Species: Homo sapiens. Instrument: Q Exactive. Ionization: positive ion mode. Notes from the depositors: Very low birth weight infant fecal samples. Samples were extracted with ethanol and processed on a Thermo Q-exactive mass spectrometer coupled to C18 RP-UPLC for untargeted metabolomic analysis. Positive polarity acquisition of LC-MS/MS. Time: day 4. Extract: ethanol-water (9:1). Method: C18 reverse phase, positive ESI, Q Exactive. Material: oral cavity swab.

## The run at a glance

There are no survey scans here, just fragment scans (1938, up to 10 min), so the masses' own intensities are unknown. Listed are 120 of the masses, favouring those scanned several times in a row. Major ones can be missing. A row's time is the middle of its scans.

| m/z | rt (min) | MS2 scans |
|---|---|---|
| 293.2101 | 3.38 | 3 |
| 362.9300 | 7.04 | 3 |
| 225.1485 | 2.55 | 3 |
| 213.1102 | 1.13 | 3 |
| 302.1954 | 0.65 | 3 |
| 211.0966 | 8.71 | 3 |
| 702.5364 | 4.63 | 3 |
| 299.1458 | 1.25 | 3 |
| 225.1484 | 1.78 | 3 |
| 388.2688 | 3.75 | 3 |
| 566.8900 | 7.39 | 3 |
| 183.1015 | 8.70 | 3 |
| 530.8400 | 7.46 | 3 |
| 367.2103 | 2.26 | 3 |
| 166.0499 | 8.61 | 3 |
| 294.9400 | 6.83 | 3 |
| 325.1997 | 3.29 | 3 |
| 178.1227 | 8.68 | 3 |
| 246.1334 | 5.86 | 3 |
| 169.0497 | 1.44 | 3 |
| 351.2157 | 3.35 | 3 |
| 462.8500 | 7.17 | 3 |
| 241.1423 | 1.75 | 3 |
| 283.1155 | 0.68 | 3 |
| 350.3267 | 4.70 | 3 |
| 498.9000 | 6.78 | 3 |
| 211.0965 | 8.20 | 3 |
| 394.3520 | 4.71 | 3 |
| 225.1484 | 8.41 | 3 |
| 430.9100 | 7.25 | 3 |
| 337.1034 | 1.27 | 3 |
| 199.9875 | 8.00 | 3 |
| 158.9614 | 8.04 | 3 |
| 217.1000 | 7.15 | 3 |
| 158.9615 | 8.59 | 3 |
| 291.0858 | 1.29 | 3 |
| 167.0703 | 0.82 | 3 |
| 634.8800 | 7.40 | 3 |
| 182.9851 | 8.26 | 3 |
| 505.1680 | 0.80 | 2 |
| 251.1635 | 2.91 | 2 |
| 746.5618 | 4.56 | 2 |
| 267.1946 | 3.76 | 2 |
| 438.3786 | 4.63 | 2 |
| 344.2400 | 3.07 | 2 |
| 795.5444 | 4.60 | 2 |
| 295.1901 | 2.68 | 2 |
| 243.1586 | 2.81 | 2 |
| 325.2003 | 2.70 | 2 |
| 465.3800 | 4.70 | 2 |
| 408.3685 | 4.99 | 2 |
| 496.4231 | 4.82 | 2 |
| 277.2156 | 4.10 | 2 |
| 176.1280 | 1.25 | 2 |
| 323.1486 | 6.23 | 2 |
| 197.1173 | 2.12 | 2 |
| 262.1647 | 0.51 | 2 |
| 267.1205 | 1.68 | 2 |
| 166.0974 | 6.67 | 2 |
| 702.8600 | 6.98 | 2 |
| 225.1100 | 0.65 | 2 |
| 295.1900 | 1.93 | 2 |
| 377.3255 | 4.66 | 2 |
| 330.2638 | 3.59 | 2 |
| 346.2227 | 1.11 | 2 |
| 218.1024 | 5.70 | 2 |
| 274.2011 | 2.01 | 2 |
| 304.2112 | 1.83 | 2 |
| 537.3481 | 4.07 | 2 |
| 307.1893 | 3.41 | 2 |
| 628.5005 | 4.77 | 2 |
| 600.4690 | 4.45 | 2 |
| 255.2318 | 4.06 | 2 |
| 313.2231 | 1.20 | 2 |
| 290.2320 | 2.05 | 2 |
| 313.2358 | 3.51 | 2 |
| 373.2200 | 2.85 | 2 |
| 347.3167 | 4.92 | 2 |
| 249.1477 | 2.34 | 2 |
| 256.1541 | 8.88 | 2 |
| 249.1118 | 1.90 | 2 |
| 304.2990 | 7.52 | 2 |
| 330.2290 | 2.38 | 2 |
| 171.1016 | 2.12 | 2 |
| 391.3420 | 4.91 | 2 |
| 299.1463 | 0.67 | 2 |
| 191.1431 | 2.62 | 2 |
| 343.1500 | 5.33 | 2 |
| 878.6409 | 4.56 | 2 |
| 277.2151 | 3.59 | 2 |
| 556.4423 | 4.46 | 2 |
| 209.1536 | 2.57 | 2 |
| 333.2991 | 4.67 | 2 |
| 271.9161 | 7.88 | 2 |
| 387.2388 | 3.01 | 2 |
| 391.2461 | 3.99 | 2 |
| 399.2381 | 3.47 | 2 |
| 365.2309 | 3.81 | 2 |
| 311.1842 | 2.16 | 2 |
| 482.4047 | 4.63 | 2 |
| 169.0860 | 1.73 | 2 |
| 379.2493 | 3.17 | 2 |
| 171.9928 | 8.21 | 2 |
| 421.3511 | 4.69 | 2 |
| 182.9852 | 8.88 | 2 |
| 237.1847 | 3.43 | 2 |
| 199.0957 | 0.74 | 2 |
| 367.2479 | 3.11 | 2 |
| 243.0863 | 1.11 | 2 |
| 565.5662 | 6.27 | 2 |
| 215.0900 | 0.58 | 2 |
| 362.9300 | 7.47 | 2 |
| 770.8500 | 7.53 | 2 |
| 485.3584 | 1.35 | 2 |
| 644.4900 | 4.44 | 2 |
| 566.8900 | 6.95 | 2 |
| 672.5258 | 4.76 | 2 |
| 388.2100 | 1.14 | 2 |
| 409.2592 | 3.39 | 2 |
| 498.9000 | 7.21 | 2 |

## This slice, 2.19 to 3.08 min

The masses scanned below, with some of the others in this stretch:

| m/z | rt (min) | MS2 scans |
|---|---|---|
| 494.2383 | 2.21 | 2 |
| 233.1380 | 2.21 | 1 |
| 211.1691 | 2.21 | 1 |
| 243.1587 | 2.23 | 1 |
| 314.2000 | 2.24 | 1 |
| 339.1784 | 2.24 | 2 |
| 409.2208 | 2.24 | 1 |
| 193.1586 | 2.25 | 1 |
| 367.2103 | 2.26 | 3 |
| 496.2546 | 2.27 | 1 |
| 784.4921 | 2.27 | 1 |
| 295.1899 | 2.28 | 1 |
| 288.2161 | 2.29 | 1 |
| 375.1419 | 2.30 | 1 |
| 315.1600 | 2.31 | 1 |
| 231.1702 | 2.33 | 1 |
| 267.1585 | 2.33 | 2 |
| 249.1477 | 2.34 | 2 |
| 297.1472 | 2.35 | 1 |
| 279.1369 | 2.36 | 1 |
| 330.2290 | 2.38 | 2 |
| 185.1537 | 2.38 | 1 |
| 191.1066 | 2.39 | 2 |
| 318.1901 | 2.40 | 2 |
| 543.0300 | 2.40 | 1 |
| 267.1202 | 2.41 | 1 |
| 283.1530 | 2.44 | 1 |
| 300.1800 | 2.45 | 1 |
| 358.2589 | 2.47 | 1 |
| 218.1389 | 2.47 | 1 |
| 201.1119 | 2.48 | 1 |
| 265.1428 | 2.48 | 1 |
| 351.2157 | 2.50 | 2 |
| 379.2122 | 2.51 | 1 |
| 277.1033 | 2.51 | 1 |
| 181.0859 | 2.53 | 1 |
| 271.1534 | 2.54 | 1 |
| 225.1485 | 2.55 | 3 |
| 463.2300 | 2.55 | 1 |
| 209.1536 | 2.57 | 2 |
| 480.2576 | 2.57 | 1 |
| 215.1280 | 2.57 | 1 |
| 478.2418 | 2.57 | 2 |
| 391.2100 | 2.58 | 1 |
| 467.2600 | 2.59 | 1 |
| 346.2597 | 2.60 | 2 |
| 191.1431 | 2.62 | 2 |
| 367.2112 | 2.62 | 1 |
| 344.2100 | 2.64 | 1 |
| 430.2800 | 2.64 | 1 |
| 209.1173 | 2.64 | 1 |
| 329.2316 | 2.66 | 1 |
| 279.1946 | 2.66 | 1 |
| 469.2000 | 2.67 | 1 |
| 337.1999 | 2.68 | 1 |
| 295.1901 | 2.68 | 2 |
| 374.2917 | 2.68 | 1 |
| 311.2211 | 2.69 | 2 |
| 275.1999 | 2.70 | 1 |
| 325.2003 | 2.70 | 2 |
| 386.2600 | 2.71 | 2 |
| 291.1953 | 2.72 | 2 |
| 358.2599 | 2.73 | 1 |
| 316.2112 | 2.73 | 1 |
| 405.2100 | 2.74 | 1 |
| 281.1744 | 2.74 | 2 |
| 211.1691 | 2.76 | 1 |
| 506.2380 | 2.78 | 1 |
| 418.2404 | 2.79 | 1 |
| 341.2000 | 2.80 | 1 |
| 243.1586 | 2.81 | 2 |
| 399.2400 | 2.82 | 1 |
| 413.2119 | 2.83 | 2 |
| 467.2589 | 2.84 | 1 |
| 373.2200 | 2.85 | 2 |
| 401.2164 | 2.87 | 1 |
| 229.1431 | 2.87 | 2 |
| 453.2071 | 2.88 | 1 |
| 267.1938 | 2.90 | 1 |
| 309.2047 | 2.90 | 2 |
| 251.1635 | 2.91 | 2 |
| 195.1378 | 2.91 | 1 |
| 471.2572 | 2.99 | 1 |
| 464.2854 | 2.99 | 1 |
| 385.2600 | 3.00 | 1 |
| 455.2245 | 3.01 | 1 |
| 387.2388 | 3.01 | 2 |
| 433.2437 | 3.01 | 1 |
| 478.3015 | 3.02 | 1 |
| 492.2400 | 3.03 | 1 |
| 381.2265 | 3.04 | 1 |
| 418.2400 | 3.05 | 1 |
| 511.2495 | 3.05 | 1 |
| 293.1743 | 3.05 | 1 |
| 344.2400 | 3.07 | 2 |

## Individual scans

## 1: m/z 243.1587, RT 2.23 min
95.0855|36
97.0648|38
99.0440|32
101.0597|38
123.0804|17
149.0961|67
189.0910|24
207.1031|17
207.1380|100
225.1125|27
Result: Likely formula C13H22O4 ([M+H]+, ion C13H23O4+). Estimated probability 0.89.
Peak assignments:
- m/z 95.0855 C7H11+ loss of C6H12O4
- m/z 97.0648 C6H9O+ loss of C7H14O3
- m/z 99.0440 C5H7O2+ loss of C8H16O2
- m/z 101.0597 C5H9O2+ loss of C8H14O2
- m/z 149.0961 C10H13O+
- m/z 207.1380 C13H19O2+ loss of 2 H2O

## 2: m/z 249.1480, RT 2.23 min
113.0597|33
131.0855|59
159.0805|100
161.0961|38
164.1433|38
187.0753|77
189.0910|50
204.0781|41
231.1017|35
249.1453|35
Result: Composition C15H21O3+; not identified further. Estimated probability 1.00.
Peak assignments:
- m/z 113.0597 C6H9O2+ loss of C9H12O
- m/z 131.0855 C10H11+ loss of C5H10O3
- m/z 159.0805 C11H11O+ loss of C4H10O2
- m/z 161.0961 C11H13O+ loss of C4H8O2
- m/z 187.0753 C12H11O2+
- m/z 189.0910 C12H13O2+ loss of C3H8O

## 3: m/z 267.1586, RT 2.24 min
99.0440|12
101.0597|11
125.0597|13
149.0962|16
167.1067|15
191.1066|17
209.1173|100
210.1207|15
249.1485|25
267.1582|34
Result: Composition C15H23O4+; not identified further. Estimated probability 1.00.
Peak assignments:
- m/z 99.0440 C5H7O2+ loss of C10H16O2
- m/z 101.0597 C5H9O2+ loss of C10H14O2
- m/z 125.0597 C7H9O2+ loss of C8H14O2
- m/z 149.0962 C10H13O+ loss of C5H10O3
- m/z 167.1067 C10H15O2+ loss of C5H8O2
- m/z 191.1066 C12H15O2+ loss of C3H8O2
- m/z 209.1173 C12H17O3+ loss of C3H6O
- m/z 249.1485 C15H21O3+ loss of H2O
- m/z 267.1582 C15H23O4+ precursor

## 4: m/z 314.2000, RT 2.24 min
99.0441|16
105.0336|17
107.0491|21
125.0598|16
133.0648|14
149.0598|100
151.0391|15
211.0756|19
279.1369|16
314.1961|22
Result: No confident formula. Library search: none.

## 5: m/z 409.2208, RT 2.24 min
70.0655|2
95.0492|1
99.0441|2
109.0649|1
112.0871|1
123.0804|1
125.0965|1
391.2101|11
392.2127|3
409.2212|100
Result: Mass differences fit H2O to 391.2101. Small ions: 70.0655 C4H8N+. Candidate ion formulas, none certain: C17H33N2O9+, score 0.15. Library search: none.

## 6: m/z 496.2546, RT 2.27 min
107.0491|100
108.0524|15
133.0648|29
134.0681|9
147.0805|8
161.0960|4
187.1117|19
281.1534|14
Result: [M+NH4]+ of C25H34O9; a weak lead is OCC1OC(OC(CCc2ccc(O)cc2)CC(O)CCc2ccc(O)cc2)C(O)C(O)C1O or something close to it. Estimated probability 0.51.
Peak assignments:
- m/z 107.0491 C7H7O+
- m/z 133.0648 C9H9O+
- m/z 147.0805 C10H11O+
- m/z 161.0960 C11H13O+
- m/z 187.1117 C13H15O+

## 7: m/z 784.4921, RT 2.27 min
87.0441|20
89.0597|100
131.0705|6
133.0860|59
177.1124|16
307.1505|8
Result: Likely HO-PEG17-OH, OCCOCCOCCOCCOCCOCCOCCOCCOCCOCCOCCOCCOCCOCCOCCOCCOCCO (C34H70O18, [M+NH4]+). Estimated probability 0.87. Likely class: Organooxygen compounds.
Peak assignments:
- m/z 87.0441 C4H7O2+
- m/z 89.0597 C4H9O2+
- m/z 131.0705 C6H11O3+
- m/z 133.0860 C6H13O3+
- m/z 177.1124 C8H17O4+
- m/z 307.1505 C24H19+
Structure candidates for C34H70O18 [M+NH4]+, most likely first:
- HO-PEG17-OH, OCCOCCOCCOCCOCCOCCOCCOCCOCCOCCOCCOCCOCCOCCOCCOCCOCCO: 0.87
- not listed: 0.13

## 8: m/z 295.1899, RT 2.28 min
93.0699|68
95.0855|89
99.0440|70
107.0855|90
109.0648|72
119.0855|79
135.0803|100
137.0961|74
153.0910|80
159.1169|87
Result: Likely formula C17H26O4 ([M+H]+, ion C17H27O4+). Estimated probability 0.82.
Peak assignments:
- m/z 93.0699 C7H9+
- m/z 95.0855 C7H11+
- m/z 99.0440 C5H7O2+ loss of C12H20O2
- m/z 107.0855 C8H11+ loss of C9H16O4
- m/z 109.0648 C7H9O+ loss of C10H18O3
- m/z 119.0855 C9H11+ loss of C8H16O4
- m/z 135.0803 C9H11O+ loss of C8H16O3
- m/z 137.0961 C9H13O+ loss of C8H14O3
- m/z 153.0910 C9H13O2+ loss of C8H14O2
- m/z 159.1169 C12H15+ loss of C5H12O4

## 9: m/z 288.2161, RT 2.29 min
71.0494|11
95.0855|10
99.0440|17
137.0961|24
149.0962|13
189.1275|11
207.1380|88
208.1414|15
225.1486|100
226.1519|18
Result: Likely formula C15H26O4 ([M+NH4]+, ion C15H30NO4+). Estimated probability 0.81.
Peak assignments:
- m/z 71.0494 C4H7O+
- m/z 95.0855 C7H11+ loss of C8H19NO4
- m/z 99.0440 C5H7O2+ loss of C10H23NO2
- m/z 137.0961 C9H13O+
- m/z 149.0962 C10H13O+
- m/z 189.1275 C13H17O+
- m/z 207.1380 C13H19O2+
- m/z 225.1486 C13H21O3+

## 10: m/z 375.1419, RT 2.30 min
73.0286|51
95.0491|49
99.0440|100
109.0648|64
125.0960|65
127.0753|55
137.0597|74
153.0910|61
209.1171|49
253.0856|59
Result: Candidate ion formulas, none certain: C20H23O7+, score 0.78; C18H24NaO7+, score 0.13. Top candidate: [M+H]+ of C20H22O7. Under C20H23O7+: assigned ions: 253.0856 C16H13O3+, 209.1171 C12H17O3+, 153.0910 C9H13O2+, 137.0597 C8H9O2+, 127.0753 C7H11O2+, 109.0648 C7H9O+, 99.0440 C5H7O2+, 95.0491 C6H7O+, 73.0286 C3H5O2+. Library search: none.

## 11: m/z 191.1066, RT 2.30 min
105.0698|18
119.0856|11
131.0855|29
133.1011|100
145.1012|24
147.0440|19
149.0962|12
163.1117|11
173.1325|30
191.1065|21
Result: Composition C12H15O2+; not identified further. Estimated probability 1.00.
Peak assignments:
- m/z 105.0698 C8H9+ loss of C4H6O2
- m/z 119.0856 C9H11+ loss of C3H4O2
- m/z 131.0855 C10H11+ loss of C2H4O2
- m/z 133.1011 C10H13+ loss of C2H2O2
- m/z 145.1012 C11H13+ loss of CH2O2
- m/z 147.0440 C9H7O2+ loss of C3H8
- m/z 149.0962 C10H13O+ loss of C2H2O
- m/z 163.1117 C11H15O+ loss of CO
- m/z 191.1065 C12H15O2+ precursor

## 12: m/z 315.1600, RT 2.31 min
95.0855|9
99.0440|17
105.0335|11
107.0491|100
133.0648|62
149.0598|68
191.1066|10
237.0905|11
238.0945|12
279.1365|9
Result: [M+H]+ of C19H22O4; probably Platyphyllonol, O=C(CCc1ccc(O)cc1)CC(O)CCc1ccc(O)cc1 or a near isomer. Estimated probability 0.77.
Peak assignments:
- m/z 95.0855 C7H11+
- m/z 99.0440 C5H7O2+
- m/z 105.0335 C7H5O+
- m/z 107.0491 C7H7O+
- m/z 133.0648 C9H9O+ loss of C10H14O3
- m/z 149.0598 C9H9O2+ loss of C10H14O2
- m/z 191.1066 C12H15O2+ loss of C7H8O2
- m/z 237.0905 C16H13O2+
- m/z 279.1365 C19H19O2+ loss of 2 H2O
Structure candidates for C19H22O4 [M+H]+, most likely first:
- Platyphyllonol, O=C(CCc1ccc(O)cc1)CC(O)CCc1ccc(O)cc1: 0.37
- not listed: 0.63

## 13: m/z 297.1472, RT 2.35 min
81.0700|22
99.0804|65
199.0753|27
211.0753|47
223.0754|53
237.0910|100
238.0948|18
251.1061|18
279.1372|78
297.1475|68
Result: Likely formula C19H20O3 ([M+H]+, ion C19H21O3+). Estimated probability 0.96.
Peak assignments:
- m/z 81.0700 C6H9+
- m/z 99.0804 C6H11O+ loss of C13H10O2
- m/z 199.0753 C13H11O2+ loss of C6H10O
- m/z 211.0753 C14H11O2+ loss of C5H10O
- m/z 223.0754 C15H11O2+ loss of C4H10O
- m/z 237.0910 C16H13O2+ loss of C3H8O
- m/z 251.1061 C17H15O2+ loss of C2H6O
- m/z 279.1372 C19H19O2+ loss of H2O
- m/z 297.1475 C19H21O3+ precursor
Structure candidates for C19H20O3 [M+H]+, most likely first:
- acerogenin E, O=C1CCCCc2ccc(O)c(c2)-c2cc(ccc2O)CC1: 0.17
- not listed: 0.83

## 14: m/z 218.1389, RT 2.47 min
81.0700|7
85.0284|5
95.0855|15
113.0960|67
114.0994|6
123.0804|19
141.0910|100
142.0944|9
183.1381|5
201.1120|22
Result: Likely formula C10H16O4 ([M+NH4]+, ion C10H20NO4+). Estimated probability 0.99.
Peak assignments:
- m/z 81.0700 C6H9+ loss of C4H11NO4
- m/z 85.0284 C4H5O2+ loss of C6H15NO2
- m/z 95.0855 C7H11+ loss of C3H9NO4
- m/z 113.0960 C7H13O+ loss of C3H7NO3
- m/z 141.0910 C8H13O2+ loss of C2H7NO2
- m/z 201.1120 C10H17O4+ loss of NH3

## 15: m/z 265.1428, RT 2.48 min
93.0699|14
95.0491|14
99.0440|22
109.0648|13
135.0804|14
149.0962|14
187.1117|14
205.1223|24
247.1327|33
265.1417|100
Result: Composition C15H21O4+; not identified further. Estimated probability 1.00.
Peak assignments:
- m/z 93.0699 C7H9+ loss of C8H12O4
- m/z 95.0491 C6H7O+ loss of C9H14O3
- m/z 99.0440 C5H7O2+ loss of C10H14O2
- m/z 109.0648 C7H9O+ loss of C8H12O3
- m/z 135.0804 C9H11O+ loss of C6H10O3
- m/z 149.0962 C10H13O+ loss of C5H8O3
- m/z 187.1117 C13H15O+ loss of C2H6O3
- m/z 205.1223 C13H17O2+ loss of C2H4O2
- m/z 247.1327 C15H19O3+ loss of H2O
- m/z 265.1417 C15H21O4+ precursor

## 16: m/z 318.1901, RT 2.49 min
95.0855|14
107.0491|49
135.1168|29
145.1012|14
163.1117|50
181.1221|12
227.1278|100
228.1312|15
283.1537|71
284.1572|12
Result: Likely formula C15H24O6 ([M+NH4]+, ion C15H28NO6+). Estimated probability 0.96.
Peak assignments:
- m/z 95.0855 C7H11+
- m/z 107.0491 C7H7O+
- m/z 135.1168 C10H15+ loss of C5H13NO6
- m/z 145.1012 C11H13+
- m/z 163.1117 C11H15O+
- m/z 181.1221 C11H17O2+ loss of C4H11NO4
- m/z 227.1278 C12H19O4+ loss of C3H9NO2
- m/z 283.1537 C15H23O5+ loss of H2O + NH3

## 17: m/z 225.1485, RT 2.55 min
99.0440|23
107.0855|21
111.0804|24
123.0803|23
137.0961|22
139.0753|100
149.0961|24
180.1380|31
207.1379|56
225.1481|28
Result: Likely formula C13H20O3 ([M+H]+, ion C13H21O3+). Estimated probability 0.75.
Peak assignments:
- m/z 99.0440 C5H7O2+ loss of C8H14O
- m/z 107.0855 C8H11+ loss of C5H10O3
- m/z 111.0804 C7H11O+ loss of C6H10O2
- m/z 137.0961 C9H13O+ loss of C4H8O2
- m/z 139.0753 C8H11O2+ loss of C5H10O
- m/z 149.0961 C10H13O+ loss of C3H8O2
- m/z 207.1379 C13H19O2+ loss of H2O
- m/z 225.1481 C13H21O3+ precursor

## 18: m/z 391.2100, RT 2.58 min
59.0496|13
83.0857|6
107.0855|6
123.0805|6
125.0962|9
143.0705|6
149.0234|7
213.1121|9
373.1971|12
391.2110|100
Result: Tentative composition C22H31O6+. A better scan would help confirm this. Estimated probability 0.77.
Peak assignments:
- m/z 59.0496 C3H7O+
- m/z 83.0857 C6H11+
- m/z 107.0855 C8H11+
- m/z 143.0705 C7H11O3+
- m/z 149.0234 C8H5O3+
- m/z 213.1121 C11H17O4+ loss of C11H14O2
- m/z 391.2110 C22H31O6+ precursor

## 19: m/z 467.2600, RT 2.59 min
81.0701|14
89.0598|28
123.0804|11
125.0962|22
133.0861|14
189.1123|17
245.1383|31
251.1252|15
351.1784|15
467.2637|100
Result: Small ions: 89.0598 C4H9O2+, 81.0701 C6H9+. Candidate ion formulas, none certain: C20H39N2O10+, score 0.18. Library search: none.

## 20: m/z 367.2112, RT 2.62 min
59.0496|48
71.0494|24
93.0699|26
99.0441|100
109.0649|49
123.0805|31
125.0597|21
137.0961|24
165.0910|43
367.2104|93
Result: Likely formula C20H30O6 ([M+H]+, ion C20H31O6+). A better scan would help confirm this. Estimated probability 0.80.
Peak assignments:
- m/z 59.0496 C3H7O+
- m/z 71.0494 C4H7O+
- m/z 93.0699 C7H9+
- m/z 99.0441 C5H7O2+
- m/z 109.0649 C7H9O+
- m/z 125.0597 C7H9O2+
- m/z 137.0961 C9H13O+
- m/z 165.0910 C10H13O2+
- m/z 367.2104 C20H31O6+ precursor

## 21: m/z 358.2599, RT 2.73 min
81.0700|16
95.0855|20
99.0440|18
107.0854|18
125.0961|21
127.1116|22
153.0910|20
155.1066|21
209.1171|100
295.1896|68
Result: Likely formula C19H32O5 ([M+NH4]+, ion C19H36NO5+). A better scan would help confirm this. Estimated probability 0.81.
Peak assignments:
- m/z 81.0700 C6H9+
- m/z 95.0855 C7H11+
- m/z 99.0440 C5H7O2+
- m/z 107.0854 C8H11+
- m/z 127.1116 C8H15O+
- m/z 153.0910 C9H13O2+
- m/z 155.1066 C9H15O2+
- m/z 295.1896 C17H27O4+

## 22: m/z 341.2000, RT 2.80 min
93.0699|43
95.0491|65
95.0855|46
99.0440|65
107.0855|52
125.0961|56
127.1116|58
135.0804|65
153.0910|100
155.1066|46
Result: Small ions: 107.0855 C8H11+, 95.0855 C7H11+, 93.0699 C7H9+. No confident formula. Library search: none.

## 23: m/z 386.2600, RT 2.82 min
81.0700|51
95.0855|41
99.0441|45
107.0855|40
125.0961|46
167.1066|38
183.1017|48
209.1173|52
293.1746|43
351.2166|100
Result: Small ions: 107.0855 C8H11+, 95.0855 C7H11+, 81.0700 C6H9+. No confident formula. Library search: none.

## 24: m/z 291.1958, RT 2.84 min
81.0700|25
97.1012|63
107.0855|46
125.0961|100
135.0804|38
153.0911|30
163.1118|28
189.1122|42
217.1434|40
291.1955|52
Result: Composition C18H27O3+; not identified further. A better scan would help confirm this. Estimated probability 0.94.
Peak assignments:
- m/z 81.0700 C6H9+
- m/z 97.1012 C7H13+ loss of C11H14O3
- m/z 107.0855 C8H11+ loss of C10H16O3
- m/z 135.0804 C9H11O+ loss of C9H16O2
- m/z 153.0911 C9H13O2+ loss of C9H14O
- m/z 163.1118 C11H15O+ loss of C7H12O2
- m/z 291.1955 C18H27O3+ precursor

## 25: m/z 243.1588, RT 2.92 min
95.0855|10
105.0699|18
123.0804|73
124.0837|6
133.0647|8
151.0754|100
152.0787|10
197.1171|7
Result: Likely formula C13H22O4 ([M+H]+, ion C13H23O4+). Some main peaks are unassigned, so the spectrum may be mixed.

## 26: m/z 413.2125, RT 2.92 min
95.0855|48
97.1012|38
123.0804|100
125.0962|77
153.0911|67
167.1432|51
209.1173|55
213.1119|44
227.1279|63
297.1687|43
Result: Tentative composition C19H34NaO8+. A better scan would help confirm this. Estimated probability 0.62.
Peak assignments:
- m/z 95.0855 C7H11+
- m/z 97.1012 C7H13+
- m/z 153.0911 C9H13O2+
- m/z 167.1432 C11H19O+
- m/z 209.1173 C12H17O3+
- m/z 213.1119 C11H17O4+
- m/z 227.1279 C12H19O4+ loss of C7H15NaO4

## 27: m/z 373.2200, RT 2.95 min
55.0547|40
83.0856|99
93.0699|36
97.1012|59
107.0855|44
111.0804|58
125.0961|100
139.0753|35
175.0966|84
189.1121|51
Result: Tentative composition C19H33O7+. A better scan would help confirm this. Estimated probability 0.85.
Peak assignments:
- m/z 55.0547 C4H7+
- m/z 83.0856 C6H11+
- m/z 93.0699 C7H9+
- m/z 97.1012 C7H13+
- m/z 107.0855 C8H11+
- m/z 111.0804 C7H11O+
- m/z 139.0753 C8H11O2+
- m/z 175.0966 C8H15O4+ loss of C11H18O3
- m/z 189.1121 C9H17O4+ loss of C10H16O3

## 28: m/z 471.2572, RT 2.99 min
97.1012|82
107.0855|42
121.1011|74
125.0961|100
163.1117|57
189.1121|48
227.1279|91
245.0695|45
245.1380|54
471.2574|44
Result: Tentative composition C24H39O9+. Estimated probability 0.88.
Peak assignments:
- m/z 97.1012 C7H13+
- m/z 107.0855 C8H11+
- m/z 163.1117 C11H15O+
- m/z 189.1121 C9H17O4+
- m/z 227.1279 C12H19O4+
- m/z 245.1380 C12H21O5+
- m/z 471.2574 C24H39O9+ precursor

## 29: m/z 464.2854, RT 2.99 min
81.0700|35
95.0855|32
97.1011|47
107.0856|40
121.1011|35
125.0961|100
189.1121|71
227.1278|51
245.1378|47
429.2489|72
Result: Tentative composition C22H42NO9+.
Peak assignments:
- m/z 81.0700 C6H9+
- m/z 95.0855 C7H11+
- m/z 97.1011 C7H13+
- m/z 107.0856 C8H11+
- m/z 189.1121 C9H17O4+
- m/z 227.1278 C12H19O4+
- m/z 245.1378 C12H21O5+
- m/z 429.2489 C22H37O8+ loss of H2O + NH3

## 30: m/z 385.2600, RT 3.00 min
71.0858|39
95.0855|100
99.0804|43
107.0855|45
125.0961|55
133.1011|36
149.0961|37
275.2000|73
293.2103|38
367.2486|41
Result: Tentative composition C21H37O6+. Estimated probability 0.56.
Peak assignments:
- m/z 71.0858 C5H11+
- m/z 95.0855 C7H11+
- m/z 99.0804 C6H11O+
- m/z 107.0855 C8H11+
- m/z 133.1011 C10H13+
- m/z 149.0961 C10H13O+
- m/z 275.2000 C18H27O2+
- m/z 293.2103 C18H29O3+ loss of C3H8O3
- m/z 367.2486 C21H35O5+ loss of H2O

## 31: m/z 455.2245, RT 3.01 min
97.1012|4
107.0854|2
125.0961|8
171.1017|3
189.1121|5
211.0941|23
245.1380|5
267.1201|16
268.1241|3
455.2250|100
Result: Tentative composition C21H36NaO9+.
Peak assignments:
- m/z 97.1012 C7H13+
- m/z 107.0854 C8H11+
- m/z 171.1017 C9H15O3+
- m/z 189.1121 C9H17O4+
- m/z 211.0941 C9H16NaO4+
- m/z 245.1380 C12H21O5+
- m/z 267.1201 C12H20NaO5+ loss of C9H16O4
- m/z 455.2250 C21H36NaO9+ precursor

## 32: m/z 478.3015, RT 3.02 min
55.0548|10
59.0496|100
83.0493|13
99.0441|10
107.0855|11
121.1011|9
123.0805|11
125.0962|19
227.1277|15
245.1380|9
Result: Likely formula C23H40O9 ([M+NH4]+, ion C23H44NO9+). Estimated probability 0.87.
Peak assignments:
- m/z 55.0548 C4H7+
- m/z 59.0496 C3H7O+
- m/z 83.0493 C5H7O+
- m/z 99.0441 C5H7O2+
- m/z 107.0855 C8H11+
- m/z 227.1277 C12H19O4+
- m/z 245.1380 C12H21O5+

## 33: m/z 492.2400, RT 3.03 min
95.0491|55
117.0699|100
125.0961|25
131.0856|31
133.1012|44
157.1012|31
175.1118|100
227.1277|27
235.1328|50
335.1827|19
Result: Likely formula C22H34O11 ([M+NH4]+, ion C22H38NO11+). A better scan would help confirm this. Estimated probability 0.77.
Peak assignments:
- m/z 95.0491 C6H7O+
- m/z 117.0699 C9H9+
- m/z 131.0856 C10H11+
- m/z 133.1012 C10H13+
- m/z 157.1012 C12H13+
- m/z 175.1118 C12H15O+
- m/z 227.1277 C12H19O4+
- m/z 235.1328 C14H19O3+
- m/z 335.1827 C19H27O5+

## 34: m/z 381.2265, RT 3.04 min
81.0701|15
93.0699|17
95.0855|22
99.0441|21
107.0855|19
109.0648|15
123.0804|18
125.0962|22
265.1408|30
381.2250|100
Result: Tentative composition C21H33O6+. A better scan would help confirm this. Estimated probability 0.82.
Peak assignments:
- m/z 81.0701 C6H9+
- m/z 93.0699 C7H9+
- m/z 95.0855 C7H11+
- m/z 99.0441 C5H7O2+
- m/z 107.0855 C8H11+
- m/z 109.0648 C7H9O+
- m/z 381.2250 C21H33O6+ precursor

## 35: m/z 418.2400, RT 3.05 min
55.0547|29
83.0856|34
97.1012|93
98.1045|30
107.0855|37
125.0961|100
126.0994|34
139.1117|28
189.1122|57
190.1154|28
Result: Small ions: 107.0855 C8H11+, 97.1012 C7H13+, 83.0856 C6H11+, 55.0547 C4H7+. No confident formula. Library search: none.

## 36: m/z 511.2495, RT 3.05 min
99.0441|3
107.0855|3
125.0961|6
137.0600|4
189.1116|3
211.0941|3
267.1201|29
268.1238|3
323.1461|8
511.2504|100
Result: Tentative composition C24H40NaO10+. Estimated probability 0.78.
Peak assignments:
- m/z 99.0441 C5H7O2+
- m/z 107.0855 C8H11+
- m/z 137.0600 C8H9O2+
- m/z 189.1116 C9H17O4+
- m/z 211.0941 C9H16NaO4+
- m/z 267.1201 C12H20NaO5+
- m/z 323.1461 C15H24NaO6+ loss of C9H16O4
- m/z 511.2504 C24H40NaO10+ precursor

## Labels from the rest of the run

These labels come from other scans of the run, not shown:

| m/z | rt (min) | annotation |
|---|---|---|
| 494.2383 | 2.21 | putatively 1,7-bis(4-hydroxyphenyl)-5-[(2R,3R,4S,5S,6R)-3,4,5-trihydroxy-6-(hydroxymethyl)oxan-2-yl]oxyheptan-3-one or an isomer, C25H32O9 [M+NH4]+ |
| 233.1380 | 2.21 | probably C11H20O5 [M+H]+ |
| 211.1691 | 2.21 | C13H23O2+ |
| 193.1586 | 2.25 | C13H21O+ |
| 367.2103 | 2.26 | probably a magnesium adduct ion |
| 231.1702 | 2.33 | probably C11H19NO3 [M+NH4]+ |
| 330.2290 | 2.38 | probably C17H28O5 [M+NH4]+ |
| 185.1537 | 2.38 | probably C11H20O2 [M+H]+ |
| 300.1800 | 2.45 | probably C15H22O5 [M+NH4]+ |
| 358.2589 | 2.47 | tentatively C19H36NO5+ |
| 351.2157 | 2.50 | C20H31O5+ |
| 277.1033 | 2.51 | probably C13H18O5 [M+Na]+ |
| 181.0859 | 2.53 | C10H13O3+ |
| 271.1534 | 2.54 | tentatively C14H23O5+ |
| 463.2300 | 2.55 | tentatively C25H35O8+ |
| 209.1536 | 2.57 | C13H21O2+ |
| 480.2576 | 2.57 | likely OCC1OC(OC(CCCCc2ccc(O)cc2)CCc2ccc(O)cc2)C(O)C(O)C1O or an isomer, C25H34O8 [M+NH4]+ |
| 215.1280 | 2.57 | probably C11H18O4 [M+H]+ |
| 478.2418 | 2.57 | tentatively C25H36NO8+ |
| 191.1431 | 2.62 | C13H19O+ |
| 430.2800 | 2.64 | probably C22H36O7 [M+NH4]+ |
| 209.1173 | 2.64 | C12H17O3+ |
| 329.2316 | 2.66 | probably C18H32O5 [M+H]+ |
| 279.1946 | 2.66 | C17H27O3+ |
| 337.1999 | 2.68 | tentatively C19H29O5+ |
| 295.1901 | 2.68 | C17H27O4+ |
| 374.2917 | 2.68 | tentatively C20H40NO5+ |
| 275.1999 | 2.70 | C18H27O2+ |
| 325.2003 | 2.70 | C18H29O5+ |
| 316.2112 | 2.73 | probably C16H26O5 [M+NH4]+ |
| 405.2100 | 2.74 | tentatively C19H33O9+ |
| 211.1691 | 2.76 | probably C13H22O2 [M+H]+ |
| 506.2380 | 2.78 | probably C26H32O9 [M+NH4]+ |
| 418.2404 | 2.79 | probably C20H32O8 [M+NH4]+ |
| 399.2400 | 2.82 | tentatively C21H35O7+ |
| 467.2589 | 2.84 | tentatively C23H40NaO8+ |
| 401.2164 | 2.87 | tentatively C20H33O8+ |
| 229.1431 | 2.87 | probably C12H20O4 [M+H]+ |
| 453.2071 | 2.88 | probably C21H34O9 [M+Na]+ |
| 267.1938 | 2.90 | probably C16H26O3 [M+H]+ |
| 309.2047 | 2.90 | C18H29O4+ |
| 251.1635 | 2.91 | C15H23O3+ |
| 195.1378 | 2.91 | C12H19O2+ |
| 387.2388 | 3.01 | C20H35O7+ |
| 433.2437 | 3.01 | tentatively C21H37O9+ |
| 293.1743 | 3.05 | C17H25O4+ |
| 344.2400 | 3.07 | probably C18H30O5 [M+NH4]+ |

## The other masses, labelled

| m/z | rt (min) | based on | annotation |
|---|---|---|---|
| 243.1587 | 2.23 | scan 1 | probably C13H22O4 [M+H]+ |
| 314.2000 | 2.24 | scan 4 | not assigned |
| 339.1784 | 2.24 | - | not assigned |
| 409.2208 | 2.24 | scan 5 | not assigned |
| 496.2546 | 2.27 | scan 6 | tentatively OCC1OC(OC(CCc2ccc(O)cc2)CC(O)CCc2ccc(O)cc2)C(O)C(O)C1O or an isomer, C25H34O9 [M+NH4]+ |
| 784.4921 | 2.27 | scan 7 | likely HO-PEG17-OH, C34H70O18 [M+NH4]+, usually a lab contaminant |
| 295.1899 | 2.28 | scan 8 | probably C17H26O4 [M+H]+ |
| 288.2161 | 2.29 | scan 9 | probably C15H26O4 [M+NH4]+ |
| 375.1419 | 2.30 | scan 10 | not assigned |
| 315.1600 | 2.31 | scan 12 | likely Platyphyllonol or an isomer, C19H22O4 [M+H]+ |
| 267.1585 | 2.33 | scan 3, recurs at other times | C15H23O4+ (perhaps background, or a peak's tail) |
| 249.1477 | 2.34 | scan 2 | C15H21O3+ |
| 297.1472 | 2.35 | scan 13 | probably C19H20O3 [M+H]+ |
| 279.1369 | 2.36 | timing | probably [M+H-2H2O]+ of the molecule that gives 315.1600 (likely Platyphyllonol or an isomer) |
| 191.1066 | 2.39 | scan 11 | C12H15O2+ |
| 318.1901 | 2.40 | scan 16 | probably C15H24O6 [M+NH4]+ |
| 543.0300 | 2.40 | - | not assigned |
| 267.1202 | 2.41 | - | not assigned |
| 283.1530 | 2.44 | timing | probably [M+H-H2O]+ of the molecule that gives 318.1901 (C15H24O6) |
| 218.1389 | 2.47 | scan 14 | probably C10H16O4 [M+NH4]+ |
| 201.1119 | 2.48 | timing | probably [M+H]+ of the molecule that gives 218.1389 (C10H16O4) |
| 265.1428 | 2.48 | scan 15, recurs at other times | C15H21O4+ (perhaps background, or a peak's tail) |
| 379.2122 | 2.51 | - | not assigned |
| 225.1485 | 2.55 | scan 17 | probably C13H20O3 [M+H]+ |
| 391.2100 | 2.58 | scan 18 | tentatively C22H31O6+ |
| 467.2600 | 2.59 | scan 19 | not assigned |
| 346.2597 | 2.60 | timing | probably [M+NH4]+ of the molecule that gives 329.2316 (C18H32O5) |
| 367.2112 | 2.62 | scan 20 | probably C20H30O6 [M+H]+ |
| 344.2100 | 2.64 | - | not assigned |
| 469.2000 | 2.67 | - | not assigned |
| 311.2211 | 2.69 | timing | probably [M+H-H2O]+ of the molecule that gives 329.2316 (C18H32O5) |
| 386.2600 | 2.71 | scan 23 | not assigned |
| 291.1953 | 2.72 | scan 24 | probably C18H27O3+ |
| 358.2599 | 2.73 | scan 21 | probably C19H32O5 [M+NH4]+ |
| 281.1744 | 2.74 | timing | probably [M+H-H2O]+ of the molecule that gives 316.2112 (C16H26O5) |
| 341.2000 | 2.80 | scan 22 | not assigned |
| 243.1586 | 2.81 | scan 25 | probably C13H22O4 [M+H]+ (the spectrum may be mixed) |
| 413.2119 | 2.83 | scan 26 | tentatively C19H34NaO8+ |
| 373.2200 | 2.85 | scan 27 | tentatively C19H33O7+ |
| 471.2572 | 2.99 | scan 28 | tentatively C24H39O9+ |
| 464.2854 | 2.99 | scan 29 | tentatively C22H42NO9+ |
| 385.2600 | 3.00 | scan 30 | tentatively C21H37O6+ |
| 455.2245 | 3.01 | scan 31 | tentatively C21H36NaO9+ |
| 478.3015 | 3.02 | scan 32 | probably C23H40O9 [M+NH4]+ |
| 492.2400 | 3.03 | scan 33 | probably C22H34O11 [M+NH4]+ |
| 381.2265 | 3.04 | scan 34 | tentatively C21H33O6+ |
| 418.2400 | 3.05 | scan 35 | not assigned |
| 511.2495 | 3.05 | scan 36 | tentatively C24H40NaO10+ |

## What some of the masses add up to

- At 2.31 min, 2 masses probably come from one molecule, likely Platyphyllonol or an isomer (C19H22O4): 315.1600 [M+H]+ and 279.1369 [M+H-2H2O]+.
- At 2.40 min, 2 masses probably come from one molecule, C15H24O6: 318.1901 [M+NH4]+ and 283.1530 [M+H-H2O]+.
- At 2.47 min, 2 masses probably come from one molecule, C10H16O4: 218.1389 [M+NH4]+ and 201.1119 [M+H]+.
- At 2.66 min, 3 masses probably come from one molecule, C18H32O5: 329.2316 [M+H]+, 346.2597 [M+NH4]+ and 311.2211 [M+H-H2O]+.
- At 2.73 min, 2 masses probably come from one molecule, C16H26O5: 316.2112 [M+NH4]+ and 281.1744 [M+H-H2O]+.